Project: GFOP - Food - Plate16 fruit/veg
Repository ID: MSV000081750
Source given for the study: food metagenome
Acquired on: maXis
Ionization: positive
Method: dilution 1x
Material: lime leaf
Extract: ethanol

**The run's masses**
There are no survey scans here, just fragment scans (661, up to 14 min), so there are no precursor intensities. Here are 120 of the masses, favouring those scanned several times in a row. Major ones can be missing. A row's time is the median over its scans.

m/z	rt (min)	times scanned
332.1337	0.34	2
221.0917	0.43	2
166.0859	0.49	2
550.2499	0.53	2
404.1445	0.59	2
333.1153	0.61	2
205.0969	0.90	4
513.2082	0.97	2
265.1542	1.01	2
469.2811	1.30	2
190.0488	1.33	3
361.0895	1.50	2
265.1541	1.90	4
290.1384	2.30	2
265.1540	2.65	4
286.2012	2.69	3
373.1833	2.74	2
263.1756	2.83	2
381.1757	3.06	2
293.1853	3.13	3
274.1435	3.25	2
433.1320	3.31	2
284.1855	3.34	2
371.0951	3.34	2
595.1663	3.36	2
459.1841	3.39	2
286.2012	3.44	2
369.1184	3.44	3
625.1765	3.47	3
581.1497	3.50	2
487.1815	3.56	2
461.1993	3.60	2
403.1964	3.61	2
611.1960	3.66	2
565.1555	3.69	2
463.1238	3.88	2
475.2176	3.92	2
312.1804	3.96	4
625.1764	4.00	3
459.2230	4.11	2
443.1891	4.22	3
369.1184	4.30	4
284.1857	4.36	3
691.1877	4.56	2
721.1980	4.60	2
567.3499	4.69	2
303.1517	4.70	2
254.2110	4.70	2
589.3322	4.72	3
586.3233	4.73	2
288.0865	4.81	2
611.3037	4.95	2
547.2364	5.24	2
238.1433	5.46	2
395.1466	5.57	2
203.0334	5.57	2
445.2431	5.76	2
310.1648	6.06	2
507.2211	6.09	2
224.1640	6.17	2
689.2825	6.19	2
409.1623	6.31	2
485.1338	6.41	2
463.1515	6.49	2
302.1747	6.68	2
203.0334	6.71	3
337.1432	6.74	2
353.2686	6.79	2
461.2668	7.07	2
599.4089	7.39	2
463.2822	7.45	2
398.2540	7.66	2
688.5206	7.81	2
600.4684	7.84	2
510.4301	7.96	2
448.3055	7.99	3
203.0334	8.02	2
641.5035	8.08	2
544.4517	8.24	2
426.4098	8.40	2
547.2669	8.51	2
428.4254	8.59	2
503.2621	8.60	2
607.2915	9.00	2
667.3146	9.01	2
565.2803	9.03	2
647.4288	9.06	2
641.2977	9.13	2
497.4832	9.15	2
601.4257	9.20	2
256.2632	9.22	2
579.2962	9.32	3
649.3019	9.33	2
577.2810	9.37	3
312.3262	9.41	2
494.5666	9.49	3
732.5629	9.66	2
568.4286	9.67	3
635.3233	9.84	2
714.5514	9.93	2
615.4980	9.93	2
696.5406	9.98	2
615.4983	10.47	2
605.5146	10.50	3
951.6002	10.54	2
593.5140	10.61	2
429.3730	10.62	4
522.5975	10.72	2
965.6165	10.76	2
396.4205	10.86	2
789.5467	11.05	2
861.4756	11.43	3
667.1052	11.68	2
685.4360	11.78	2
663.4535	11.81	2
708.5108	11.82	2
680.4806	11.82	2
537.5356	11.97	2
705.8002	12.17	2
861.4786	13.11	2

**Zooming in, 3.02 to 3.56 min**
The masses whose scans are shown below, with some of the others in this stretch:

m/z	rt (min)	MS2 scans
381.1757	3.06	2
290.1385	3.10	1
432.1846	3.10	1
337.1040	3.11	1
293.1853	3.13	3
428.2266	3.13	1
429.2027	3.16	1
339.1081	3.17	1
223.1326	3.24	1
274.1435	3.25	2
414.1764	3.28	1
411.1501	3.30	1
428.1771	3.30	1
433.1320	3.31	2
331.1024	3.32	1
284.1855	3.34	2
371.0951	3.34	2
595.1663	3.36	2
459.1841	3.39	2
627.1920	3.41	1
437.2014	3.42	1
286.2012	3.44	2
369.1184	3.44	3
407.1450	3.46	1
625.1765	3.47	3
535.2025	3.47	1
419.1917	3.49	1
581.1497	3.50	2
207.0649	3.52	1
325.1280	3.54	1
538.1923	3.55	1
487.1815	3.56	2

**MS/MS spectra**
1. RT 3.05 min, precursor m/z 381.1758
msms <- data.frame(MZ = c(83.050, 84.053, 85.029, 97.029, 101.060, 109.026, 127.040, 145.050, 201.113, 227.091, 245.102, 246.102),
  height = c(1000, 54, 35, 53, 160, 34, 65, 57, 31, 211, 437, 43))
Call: Ion C16H29O10+, likely [M+H]+ of C16H28O10; structure open. Confidence 0.98.
Peak assignments:
  83.050 C5H7O+
  97.029 C5H5O2+
  101.060 C5H9O2+
  127.040 C6H7O3+
  145.050 C6H9O4+
  245.102 C11H17O6+

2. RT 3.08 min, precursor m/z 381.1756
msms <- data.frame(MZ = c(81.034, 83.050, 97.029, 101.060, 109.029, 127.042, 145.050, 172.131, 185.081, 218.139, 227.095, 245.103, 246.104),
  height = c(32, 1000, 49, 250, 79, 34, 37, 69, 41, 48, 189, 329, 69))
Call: Low-mass fragments fit 109.029 C6H5O2+, 101.060 C5H9O2+, 83.050 C5H7O+. No formula scored well. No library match.

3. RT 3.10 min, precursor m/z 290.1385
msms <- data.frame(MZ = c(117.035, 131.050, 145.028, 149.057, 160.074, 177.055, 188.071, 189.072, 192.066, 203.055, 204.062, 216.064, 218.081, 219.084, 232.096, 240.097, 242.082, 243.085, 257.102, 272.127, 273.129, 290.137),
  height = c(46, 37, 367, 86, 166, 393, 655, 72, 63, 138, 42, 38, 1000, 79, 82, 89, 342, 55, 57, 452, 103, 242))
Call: Ion C16H20NO4+, likely [M+H]+ of C16H19NO4; structure open. Confidence 0.86. Likely class: Quinolines and derivatives.
Ranked candidates for C16H19NO4 [M+H]+:
  Balfourodine, COc1cccc2c(=O)c3c(n(C)c12)OC(C(C)(C)O)C3 (0.12)
  COc1cccc2c3c(c(=O)n(C)c12)CC(C(C)(C)O)O3 (0.12)
  COc1c2c(nc3c(OC)cccc13)OC(C)(C)C(O)C2 (0.07)
  COc1c2c(nc3c(OC)cccc13)OC(C(C)(C)O)C2 (0.04)
  other (0.65)
Peak assignments:
  145.028 C9H5O2+
  177.055 C10H9O3+
  188.071 C11H10NO2+
  218.081 C12H12NO3+
  232.096 C13H14NO3+
  242.082 C14H12NO3+
  272.127 C16H18NO3+
  290.137 C16H20NO4+ (precursor)

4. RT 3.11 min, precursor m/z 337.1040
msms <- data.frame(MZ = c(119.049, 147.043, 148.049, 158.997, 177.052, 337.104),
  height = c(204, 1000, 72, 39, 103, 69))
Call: No formula scored well. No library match.

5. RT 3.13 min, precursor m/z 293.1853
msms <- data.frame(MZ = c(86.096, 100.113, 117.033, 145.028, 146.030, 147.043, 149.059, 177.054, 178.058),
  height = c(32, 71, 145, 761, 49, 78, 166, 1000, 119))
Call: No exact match. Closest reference: Feruloylputrescine, COc1cc(C=CC(=O)NCCCCN)ccc1O ([M+H]+ 265.1547), shifted by +28.0313 (+C2H4). Ion C16H25N2O3+, neutral C16H24N2O3. The link is tentative.
Peak assignments:
  100.113 C6H14N+
  117.033 C8H5O+
  145.028 C9H5O2+
  147.043 C9H7O2+
  149.059 C9H9O2+
  177.054 C10H9O3+

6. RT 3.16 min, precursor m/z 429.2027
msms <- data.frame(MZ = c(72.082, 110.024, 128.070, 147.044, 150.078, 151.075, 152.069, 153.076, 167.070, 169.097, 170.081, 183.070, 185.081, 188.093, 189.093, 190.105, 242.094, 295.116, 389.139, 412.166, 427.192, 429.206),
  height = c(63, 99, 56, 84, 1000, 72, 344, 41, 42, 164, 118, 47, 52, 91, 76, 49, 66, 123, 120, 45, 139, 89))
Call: Ion C23H29N2O6+, likely [M+H]+ of C23H28N2O6; structure open. A better scan would help confirm this. Confidence 0.84.
Peak assignments:
  110.024 C5H4NO2+
  128.070 C6H10NO2+
  147.044 C9H7O2+
  150.078 C8H10N2O+•
  151.075 C9H11O2+
  153.076 C5H13O5+
  167.070 C9H11O3+
  169.097 C8H13N2O2+
  170.081 C8H12NO3+
  185.081 C9H13O4+
  295.116 C15H19O6+
  429.206 C23H29N2O6+ (precursor)

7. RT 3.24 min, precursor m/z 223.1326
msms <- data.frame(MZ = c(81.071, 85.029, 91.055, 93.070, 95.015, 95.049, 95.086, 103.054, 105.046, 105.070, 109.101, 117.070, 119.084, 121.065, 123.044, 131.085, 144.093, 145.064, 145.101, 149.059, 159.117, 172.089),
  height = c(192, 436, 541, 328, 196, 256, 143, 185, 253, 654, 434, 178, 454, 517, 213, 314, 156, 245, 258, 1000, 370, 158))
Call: Ion C13H19O3+, likely [M+H]+ of C13H18O3; structure open. Confidence 0.88.
Peak assignments:
  85.029 C4H5O2+
  91.055 C7H7+
  93.070 C7H9+
  95.049 C6H7O+
  95.086 C7H11+
  103.054 C8H7+
  105.070 C8H9+
  109.101 C8H13+
  117.070 C9H9+
  121.065 C8H9O+
  123.044 C7H7O2+
  131.085 C10H11+
  144.093 C11H12+•
  145.064 C10H9O+
  145.101 C11H13+
  149.059 C9H9O2+
  159.117 C12H15+
  172.089 C12H12O+•

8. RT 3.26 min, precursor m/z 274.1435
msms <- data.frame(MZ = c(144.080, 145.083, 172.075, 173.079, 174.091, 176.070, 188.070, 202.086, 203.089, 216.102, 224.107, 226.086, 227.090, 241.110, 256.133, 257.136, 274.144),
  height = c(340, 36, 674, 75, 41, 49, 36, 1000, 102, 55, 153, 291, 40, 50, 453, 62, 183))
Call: Ion C16H20NO3+, likely [M+H]+ of C16H19NO3; structure open. Confidence 0.93. Likely class: Quinolines and derivatives.
Ranked candidates:
  COc1c(CC2OC2(C)C)c(=O)n(C)c2ccccc12 as [M+H]+ (0.14)
  Edulinine, COc1c(CC(O)C(C)(C)O)c(=O)n(C)c2ccccc12 as [M+H-H2O]+ (0.11)
  Orijanone, COc1c(CC(=O)C(C)C)c(=O)n(C)c2ccccc12 as [M+H]+ (0.11)
  COc1c2c(nc3c(C)cccc13)OC(C(C)(C)O)C2 as [M+H]+ (in silico) (0.06)
  other (0.58)
Peak assignments:
  144.080 C10H10N+
  172.075 C11H10NO+
  174.091 C11H12NO+
  176.070 C10H10NO2+
  202.086 C12H12NO2+
  216.102 C13H14NO2+
  224.107 C15H14NO+
  226.086 C14H12NO2+
  256.133 C16H18NO2+
  274.144 C16H20NO3+ (precursor)

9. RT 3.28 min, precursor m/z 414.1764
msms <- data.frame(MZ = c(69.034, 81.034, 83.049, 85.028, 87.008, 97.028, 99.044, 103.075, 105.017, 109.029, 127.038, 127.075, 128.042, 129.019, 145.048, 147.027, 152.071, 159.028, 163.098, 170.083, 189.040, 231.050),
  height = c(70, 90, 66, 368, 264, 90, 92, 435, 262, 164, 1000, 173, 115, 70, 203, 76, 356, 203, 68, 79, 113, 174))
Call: Ion formula probably C19H28NO9+. Confidence 0.79.
Peak assignments:
  69.034 C4H5O+
  81.034 C5H5O+
  83.049 C5H7O+
  85.028 C4H5O2+
  87.008 C3H3O3+
  97.028 C5H5O2+
  99.044 C5H7O2+
  103.075 C5H11O2+
  109.029 C6H5O2+
  127.038 C6H7O3+
  127.075 C7H11O2+
  129.019 C5H5O4+
  152.071 C8H10NO2+
  159.028 C6H7O5+
  231.050 C9H11O7+

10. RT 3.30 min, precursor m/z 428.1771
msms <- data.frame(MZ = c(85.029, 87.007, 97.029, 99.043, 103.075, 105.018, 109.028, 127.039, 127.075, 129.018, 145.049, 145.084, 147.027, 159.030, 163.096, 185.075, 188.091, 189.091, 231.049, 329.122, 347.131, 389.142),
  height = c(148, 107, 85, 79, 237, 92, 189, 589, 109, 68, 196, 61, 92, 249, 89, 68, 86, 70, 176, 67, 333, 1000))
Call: Ion formula probably C16H30NO12+. Another ion of the same compound would help confirm this. Confidence 0.50.
Peak assignments:
  85.029 C4H5O2+
  87.007 C3H3O3+
  99.043 C5H7O2+
  103.075 C5H11O2+
  105.018 C3H5O4+
  109.028 C6H5O2+
  127.039 C6H7O3+
  127.075 C7H11O2+
  129.018 C5H5O4+
  145.049 C6H9O4+
  163.096 C7H15O4+
  188.091 C8H14NO4+
  189.091 C12H13O2+
  231.049 C9H11O7+
  329.122 C15H21O8+
  347.131 C15H23O9+

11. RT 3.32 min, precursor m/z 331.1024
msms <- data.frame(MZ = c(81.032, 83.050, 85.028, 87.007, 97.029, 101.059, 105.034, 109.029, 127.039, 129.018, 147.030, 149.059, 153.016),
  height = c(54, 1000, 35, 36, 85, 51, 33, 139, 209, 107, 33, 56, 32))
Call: Ion formula C14H19O9+; adduct and structure open. Confidence 0.99.
Peak assignments:
  83.050 C5H7O+
  97.029 C5H5O2+
  101.059 C5H9O2+
  109.029 C6H5O2+
  127.039 C6H7O3+
  129.018 C5H5O4+
  149.059 C9H9O2+

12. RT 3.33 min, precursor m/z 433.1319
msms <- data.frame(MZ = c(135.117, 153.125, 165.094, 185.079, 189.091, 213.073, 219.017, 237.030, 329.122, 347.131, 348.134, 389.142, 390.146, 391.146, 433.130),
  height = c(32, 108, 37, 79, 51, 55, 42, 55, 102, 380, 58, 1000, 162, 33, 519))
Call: Ion C16H26NaO12+, likely [M+Na]+ of C16H26O12; structure open. Confidence 0.93.
Peak assignments:
  153.125 C8H18NaO+
  185.079 C7H14NaO4+
  189.091 C12H13O2+
  213.073 C8H14NaO5+
  347.131 C13H24NaO9+
  389.142 C15H26NaO10+
  433.130 C16H26NaO12+ (precursor)

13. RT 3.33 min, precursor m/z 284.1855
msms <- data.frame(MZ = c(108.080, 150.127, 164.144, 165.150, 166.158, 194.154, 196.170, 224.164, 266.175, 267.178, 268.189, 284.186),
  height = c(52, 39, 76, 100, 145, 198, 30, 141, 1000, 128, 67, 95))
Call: Ion formula C15H26NO4+; adduct and structure open. Confidence 0.99.
Peak assignments:
  108.080 C7H10N+
  164.144 C11H18N+
  166.158 C11H20N+
  194.154 C12H20NO+
  224.164 C13H22NO2+
  266.175 C15H24NO3+
  284.186 C15H26NO4+ (precursor)

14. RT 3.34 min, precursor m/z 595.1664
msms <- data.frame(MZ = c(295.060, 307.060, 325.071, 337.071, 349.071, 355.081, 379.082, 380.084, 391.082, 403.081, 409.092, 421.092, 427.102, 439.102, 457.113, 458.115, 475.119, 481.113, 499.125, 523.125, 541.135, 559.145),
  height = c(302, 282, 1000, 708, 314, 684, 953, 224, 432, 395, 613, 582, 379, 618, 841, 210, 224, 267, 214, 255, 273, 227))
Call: C27H30O15, seen as [M+H]+. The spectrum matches Vicenin 2, O=c1cc(-c2ccc(O)cc2)oc2c(C3OC(CO)C(O)C(O)C3O)c(O)c(C3OC(CO)C(O)C(O)C3O)c(O)c12 (MSI level 2). The spectrum does not separate it from 5,7-dihydroxy-3-(4-hydroxyphenyl)-6,8-bis[3,4,5-trihydroxy-6-(hydroxymethyl)oxan-2-yl]chromen-4-one (O=c1c(-c2ccc(O)cc2)coc2c(C3OC(CO)C(O)C(O)C3O)c(O)c(C3OC(CO)C(O)C(O)C3O)c(O)c12).
Peak assignments:
  295.060 C17H11O5+
  307.060 C18H11O5+
  325.071 C18H13O6+
  337.071 C19H13O6+
  355.081 C19H15O7+
  427.102 C22H19O9+
  457.113 C23H21O10+
  481.113 C25H21O10+
  499.125 C25H23O11+
  523.125 C27H23O11+
  541.135 C27H25O12+
  559.145 C27H27O13+

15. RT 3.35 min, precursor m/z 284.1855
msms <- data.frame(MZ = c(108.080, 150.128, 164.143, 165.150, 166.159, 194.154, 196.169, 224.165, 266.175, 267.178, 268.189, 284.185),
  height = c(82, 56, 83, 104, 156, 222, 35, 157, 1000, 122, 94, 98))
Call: Ion formula C15H26NO4+; adduct and structure open. Confidence 0.99.
Peak assignments:
  108.080 C7H10N+
  150.128 C10H16N+
  164.143 C11H18N+
  166.159 C11H20N+
  194.154 C12H20NO+
  224.165 C13H22NO2+
  266.175 C15H24NO3+
  284.185 C15H26NO4+ (precursor)

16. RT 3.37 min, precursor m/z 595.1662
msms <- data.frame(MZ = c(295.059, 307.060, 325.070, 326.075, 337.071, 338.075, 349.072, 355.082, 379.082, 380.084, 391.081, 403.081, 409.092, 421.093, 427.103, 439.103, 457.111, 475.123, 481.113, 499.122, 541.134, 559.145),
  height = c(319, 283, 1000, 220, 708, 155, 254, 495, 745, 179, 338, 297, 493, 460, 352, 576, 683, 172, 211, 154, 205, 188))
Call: C27H30O15, seen as [M+H]+. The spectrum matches Vicenin 2, O=c1cc(-c2ccc(O)cc2)oc2c(C3OC(CO)C(O)C(O)C3O)c(O)c(C3OC(CO)C(O)C(O)C3O)c(O)c12 (MSI level 2). Ambiguous: 5,7-dihydroxy-3-(4-hydroxyphenyl)-6,8-bis[3,4,5-trihydroxy-6-(hydroxymethyl)oxan-2-yl]chromen-4-one (O=c1c(-c2ccc(O)cc2)coc2c(C3OC(CO)C(O)C(O)C3O)c(O)c(C3OC(CO)C(O)C(O)C3O)c(O)c12) fits too.
Peak assignments:
  295.059 C17H11O5+
  307.060 C18H11O5+
  325.070 C18H13O6+
  337.071 C19H13O6+
  355.082 C19H15O7+
  427.103 C22H19O9+
  457.111 C23H21O10+
  475.123 C23H23O11+
  481.113 C25H21O10+
  499.122 C25H23O11+
  541.134 C27H25O12+
  559.145 C27H27O13+

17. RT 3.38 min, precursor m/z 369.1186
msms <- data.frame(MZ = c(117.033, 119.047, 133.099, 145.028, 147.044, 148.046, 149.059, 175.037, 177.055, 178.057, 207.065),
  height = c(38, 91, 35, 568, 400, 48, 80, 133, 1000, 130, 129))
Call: Ion formula C17H21O9+; adduct and structure open. Confidence 1.00.
Ranked candidates for C17H22O10 [M+H-H2O]+:
  COc1cc(C=CC(=O)OCC(O)C(O)C(O)C(O)C=O)cc(OC)c1O (0.07)
  sinapoyl glucose, COc1cc(C=CC(=O)C(=O)C(O)C(O)C(O)C(O)CO)cc(OC)c1O (0.03)
  other (0.90)
Peak assignments:
  145.028 C9H5O2+
  147.044 C9H7O2+
  149.059 C9H9O2+
  177.055 C10H9O3+
  207.065 C11H11O4+

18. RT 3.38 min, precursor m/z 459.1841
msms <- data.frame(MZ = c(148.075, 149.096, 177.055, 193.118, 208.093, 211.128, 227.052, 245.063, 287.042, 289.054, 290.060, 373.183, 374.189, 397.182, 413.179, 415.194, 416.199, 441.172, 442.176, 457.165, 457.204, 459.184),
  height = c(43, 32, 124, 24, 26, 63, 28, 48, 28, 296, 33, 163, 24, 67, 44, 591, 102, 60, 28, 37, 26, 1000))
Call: Ion C19H32NaO11+, likely [M+Na]+ of C19H32O11; structure open. Confidence 0.92.
Peak assignments:
  149.096 C10H13O+
  177.055 C10H9O3+
  227.052 C8H12NaO6+
  245.063 C8H14NaO7+
  373.183 C16H30NaO8+
  397.182 C18H30NaO8+
  413.179 C18H30NaO9+
  415.194 C18H32NaO9+
  441.172 C19H30NaO10+
  459.184 C19H32NaO11+ (precursor)

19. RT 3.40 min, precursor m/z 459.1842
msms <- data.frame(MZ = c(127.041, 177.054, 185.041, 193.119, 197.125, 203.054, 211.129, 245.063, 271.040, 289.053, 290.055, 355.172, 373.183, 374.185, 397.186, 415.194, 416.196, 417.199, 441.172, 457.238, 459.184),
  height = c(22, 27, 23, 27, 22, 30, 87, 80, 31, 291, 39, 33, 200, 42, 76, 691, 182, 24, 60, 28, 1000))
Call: Ion C19H32NaO11+, likely [M+Na]+ of C19H32O11; structure open. Confidence 0.93.
Peak assignments:
  203.054 C8H11O6+
  211.129 C10H20NaO3+
  245.063 C8H14NaO7+
  289.053 C9H14NaO9+
  355.172 C16H28NaO7+
  373.183 C16H30NaO8+
  415.194 C18H32NaO9+
  441.172 C19H30NaO10+
  459.184 C19H32NaO11+ (precursor)

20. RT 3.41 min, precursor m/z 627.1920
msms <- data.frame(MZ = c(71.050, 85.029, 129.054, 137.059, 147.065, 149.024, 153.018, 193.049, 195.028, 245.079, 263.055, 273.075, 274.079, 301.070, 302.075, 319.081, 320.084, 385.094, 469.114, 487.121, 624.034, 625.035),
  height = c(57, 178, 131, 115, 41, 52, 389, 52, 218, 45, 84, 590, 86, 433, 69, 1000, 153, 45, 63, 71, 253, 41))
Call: Ion C28H35O16+, likely [M+H]+ of C28H34O16; structure open. Confidence 0.99. Likely class: Flavonoids.
Ranked candidates for C28H34O16 [M+H]+:
  COc1ccc(C2Oc3cc(OC4OC(CO)C(O)C(O)C4OC4OC(C)C(O)C(O)C4O)cc(O)c3C(=O)C2O)cc1O (0.07)
  COc1cc(C2Oc3cc(O)cc(O)c3C(=O)C2OC2OC(COC3OC(C)C(O)C(O)C3O)C(O)C(O)C2O)ccc1O (0.04)
  other (0.89)
Peak assignments:
  71.050 C4H7O+
  85.029 C4H5O2+
  129.054 C6H9O3+
  137.059 C8H9O2+
  147.065 C6H11O4+
  149.024 C8H5O3+
  153.018 C7H5O4+
  193.049 C10H9O4+
  195.028 C9H7O5+
  245.079 C14H13O4+
  263.055 C13H11O6+
  273.075 C15H13O5+
  301.070 C16H13O6+
  319.081 C16H15O7+

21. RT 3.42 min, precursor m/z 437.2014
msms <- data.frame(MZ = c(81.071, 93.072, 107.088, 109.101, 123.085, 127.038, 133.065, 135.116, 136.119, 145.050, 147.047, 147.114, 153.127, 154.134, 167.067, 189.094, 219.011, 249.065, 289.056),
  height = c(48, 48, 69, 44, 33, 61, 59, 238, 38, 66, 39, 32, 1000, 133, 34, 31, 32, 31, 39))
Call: Comes out with scan 18, and the two masses fit one molecule, C19H32O11, as [M+Na]+ there and [M+H]+ here. That would make the ion C19H33O11+.
Peak assignments:
  109.101 C8H13+
  133.065 C9H9O+
  145.050 C6H9O4+
  153.127 C10H17O+

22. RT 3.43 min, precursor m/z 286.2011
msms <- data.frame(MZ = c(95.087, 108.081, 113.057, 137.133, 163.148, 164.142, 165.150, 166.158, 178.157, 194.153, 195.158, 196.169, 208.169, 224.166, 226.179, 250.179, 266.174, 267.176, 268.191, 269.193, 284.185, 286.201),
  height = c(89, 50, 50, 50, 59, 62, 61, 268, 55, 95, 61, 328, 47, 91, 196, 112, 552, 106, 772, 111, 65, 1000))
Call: Ion formula C15H28NO4+; adduct and structure open. Confidence 0.99.
Peak assignments:
  108.081 C7H10N+
  137.133 C10H17+
  163.148 C12H19+
  166.158 C11H20N+
  194.153 C12H20NO+
  196.169 C12H22NO+
  208.169 C13H22NO+
  224.166 C13H22NO2+
  226.179 C13H24NO2+
  250.179 C15H24NO2+
  268.191 C15H26NO3+
  286.201 C15H28NO4+ (precursor)

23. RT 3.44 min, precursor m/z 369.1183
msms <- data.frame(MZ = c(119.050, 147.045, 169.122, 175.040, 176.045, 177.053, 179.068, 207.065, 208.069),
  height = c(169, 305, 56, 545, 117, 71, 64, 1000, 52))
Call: Ion formula C17H21O9+; adduct and structure open. A better scan would help confirm this.

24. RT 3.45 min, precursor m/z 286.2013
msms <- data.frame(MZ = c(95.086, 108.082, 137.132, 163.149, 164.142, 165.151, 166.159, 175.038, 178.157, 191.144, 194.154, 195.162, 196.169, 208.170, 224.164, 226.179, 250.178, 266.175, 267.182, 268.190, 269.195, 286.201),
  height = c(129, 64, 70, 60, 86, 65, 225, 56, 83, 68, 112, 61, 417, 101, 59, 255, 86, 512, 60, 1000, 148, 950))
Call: Ion formula C15H28NO4+; adduct and structure open. Confidence 0.99.
Peak assignments:
  95.086 C7H11+
  108.082 C7H10N+
  137.132 C10H17+
  166.159 C11H20N+
  191.144 C13H19O+
  194.154 C12H20NO+
  196.169 C12H22NO+
  208.170 C13H22NO+
  224.164 C13H22NO2+
  226.179 C13H24NO2+
  268.190 C15H26NO3+
  286.201 C15H28NO4+ (precursor)

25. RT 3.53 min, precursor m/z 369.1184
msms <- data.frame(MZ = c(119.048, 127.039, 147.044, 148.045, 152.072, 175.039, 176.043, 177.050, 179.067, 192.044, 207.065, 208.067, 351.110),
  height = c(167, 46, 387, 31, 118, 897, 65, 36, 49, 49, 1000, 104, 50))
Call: Ion formula C17H21O9+; adduct and structure open. Confidence 1.00. Likely class: Cinnamic acids and derivatives.
Peak assignments:
  119.048 C8H7O+
  127.039 C6H7O3+
  147.044 C9H7O2+
  175.039 C10H7O3+
  207.065 C11H11O4+

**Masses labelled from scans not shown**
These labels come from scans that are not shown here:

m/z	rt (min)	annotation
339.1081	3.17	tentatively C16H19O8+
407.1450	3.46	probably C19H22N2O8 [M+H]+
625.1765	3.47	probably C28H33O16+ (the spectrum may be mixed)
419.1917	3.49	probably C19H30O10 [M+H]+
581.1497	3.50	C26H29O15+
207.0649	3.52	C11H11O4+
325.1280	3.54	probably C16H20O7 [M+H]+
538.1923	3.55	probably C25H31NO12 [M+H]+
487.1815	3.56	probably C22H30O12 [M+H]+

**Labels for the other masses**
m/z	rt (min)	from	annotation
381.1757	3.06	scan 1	probably C16H28O10 [M+H]+
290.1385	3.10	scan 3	probably C16H19NO4 [M+H]+
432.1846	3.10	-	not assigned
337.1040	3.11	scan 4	not assigned
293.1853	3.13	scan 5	probably C16H24N2O3 [M+H]+
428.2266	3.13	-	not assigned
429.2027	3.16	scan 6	probably C23H28N2O6 [M+H]+
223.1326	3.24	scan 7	probably C13H18O3 [M+H]+
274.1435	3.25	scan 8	probably C16H19NO3 [M+H]+
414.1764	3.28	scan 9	tentatively C19H28NO9+
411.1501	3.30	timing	probably [M+H]+ of the molecule that gives 433.1320 (C16H26O12)
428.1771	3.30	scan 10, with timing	probably [M+NH4]+ of the molecule that gives 433.1320 (C16H26O12)
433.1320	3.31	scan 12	probably C16H26O12 [M+Na]+
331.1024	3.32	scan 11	C14H19O9+
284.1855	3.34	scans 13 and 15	C15H26NO4+
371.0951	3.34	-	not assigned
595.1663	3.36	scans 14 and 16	putatively Vicenin 2 or an isomer, C27H30O15 [M+H]+
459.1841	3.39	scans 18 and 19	probably C19H32O11 [M+Na]+
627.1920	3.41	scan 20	probably C28H34O16 [M+H]+
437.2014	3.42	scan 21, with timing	probably [M+H]+ of the molecule that gives 459.1841 (C19H32O11)
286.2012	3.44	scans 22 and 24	C15H28NO4+
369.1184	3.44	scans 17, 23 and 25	C17H21O9+
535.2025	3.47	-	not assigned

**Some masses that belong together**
- At 3.31 min, 3 masses probably come from one molecule, C16H26O12: 433.1320 [M+Na]+, 411.1501 [M+H]+ and 428.1771 [M+NH4]+.
- At 3.39 min, 2 masses probably come from one molecule, C19H32O11: 459.1841 [M+Na]+ and 437.2014 [M+H]+.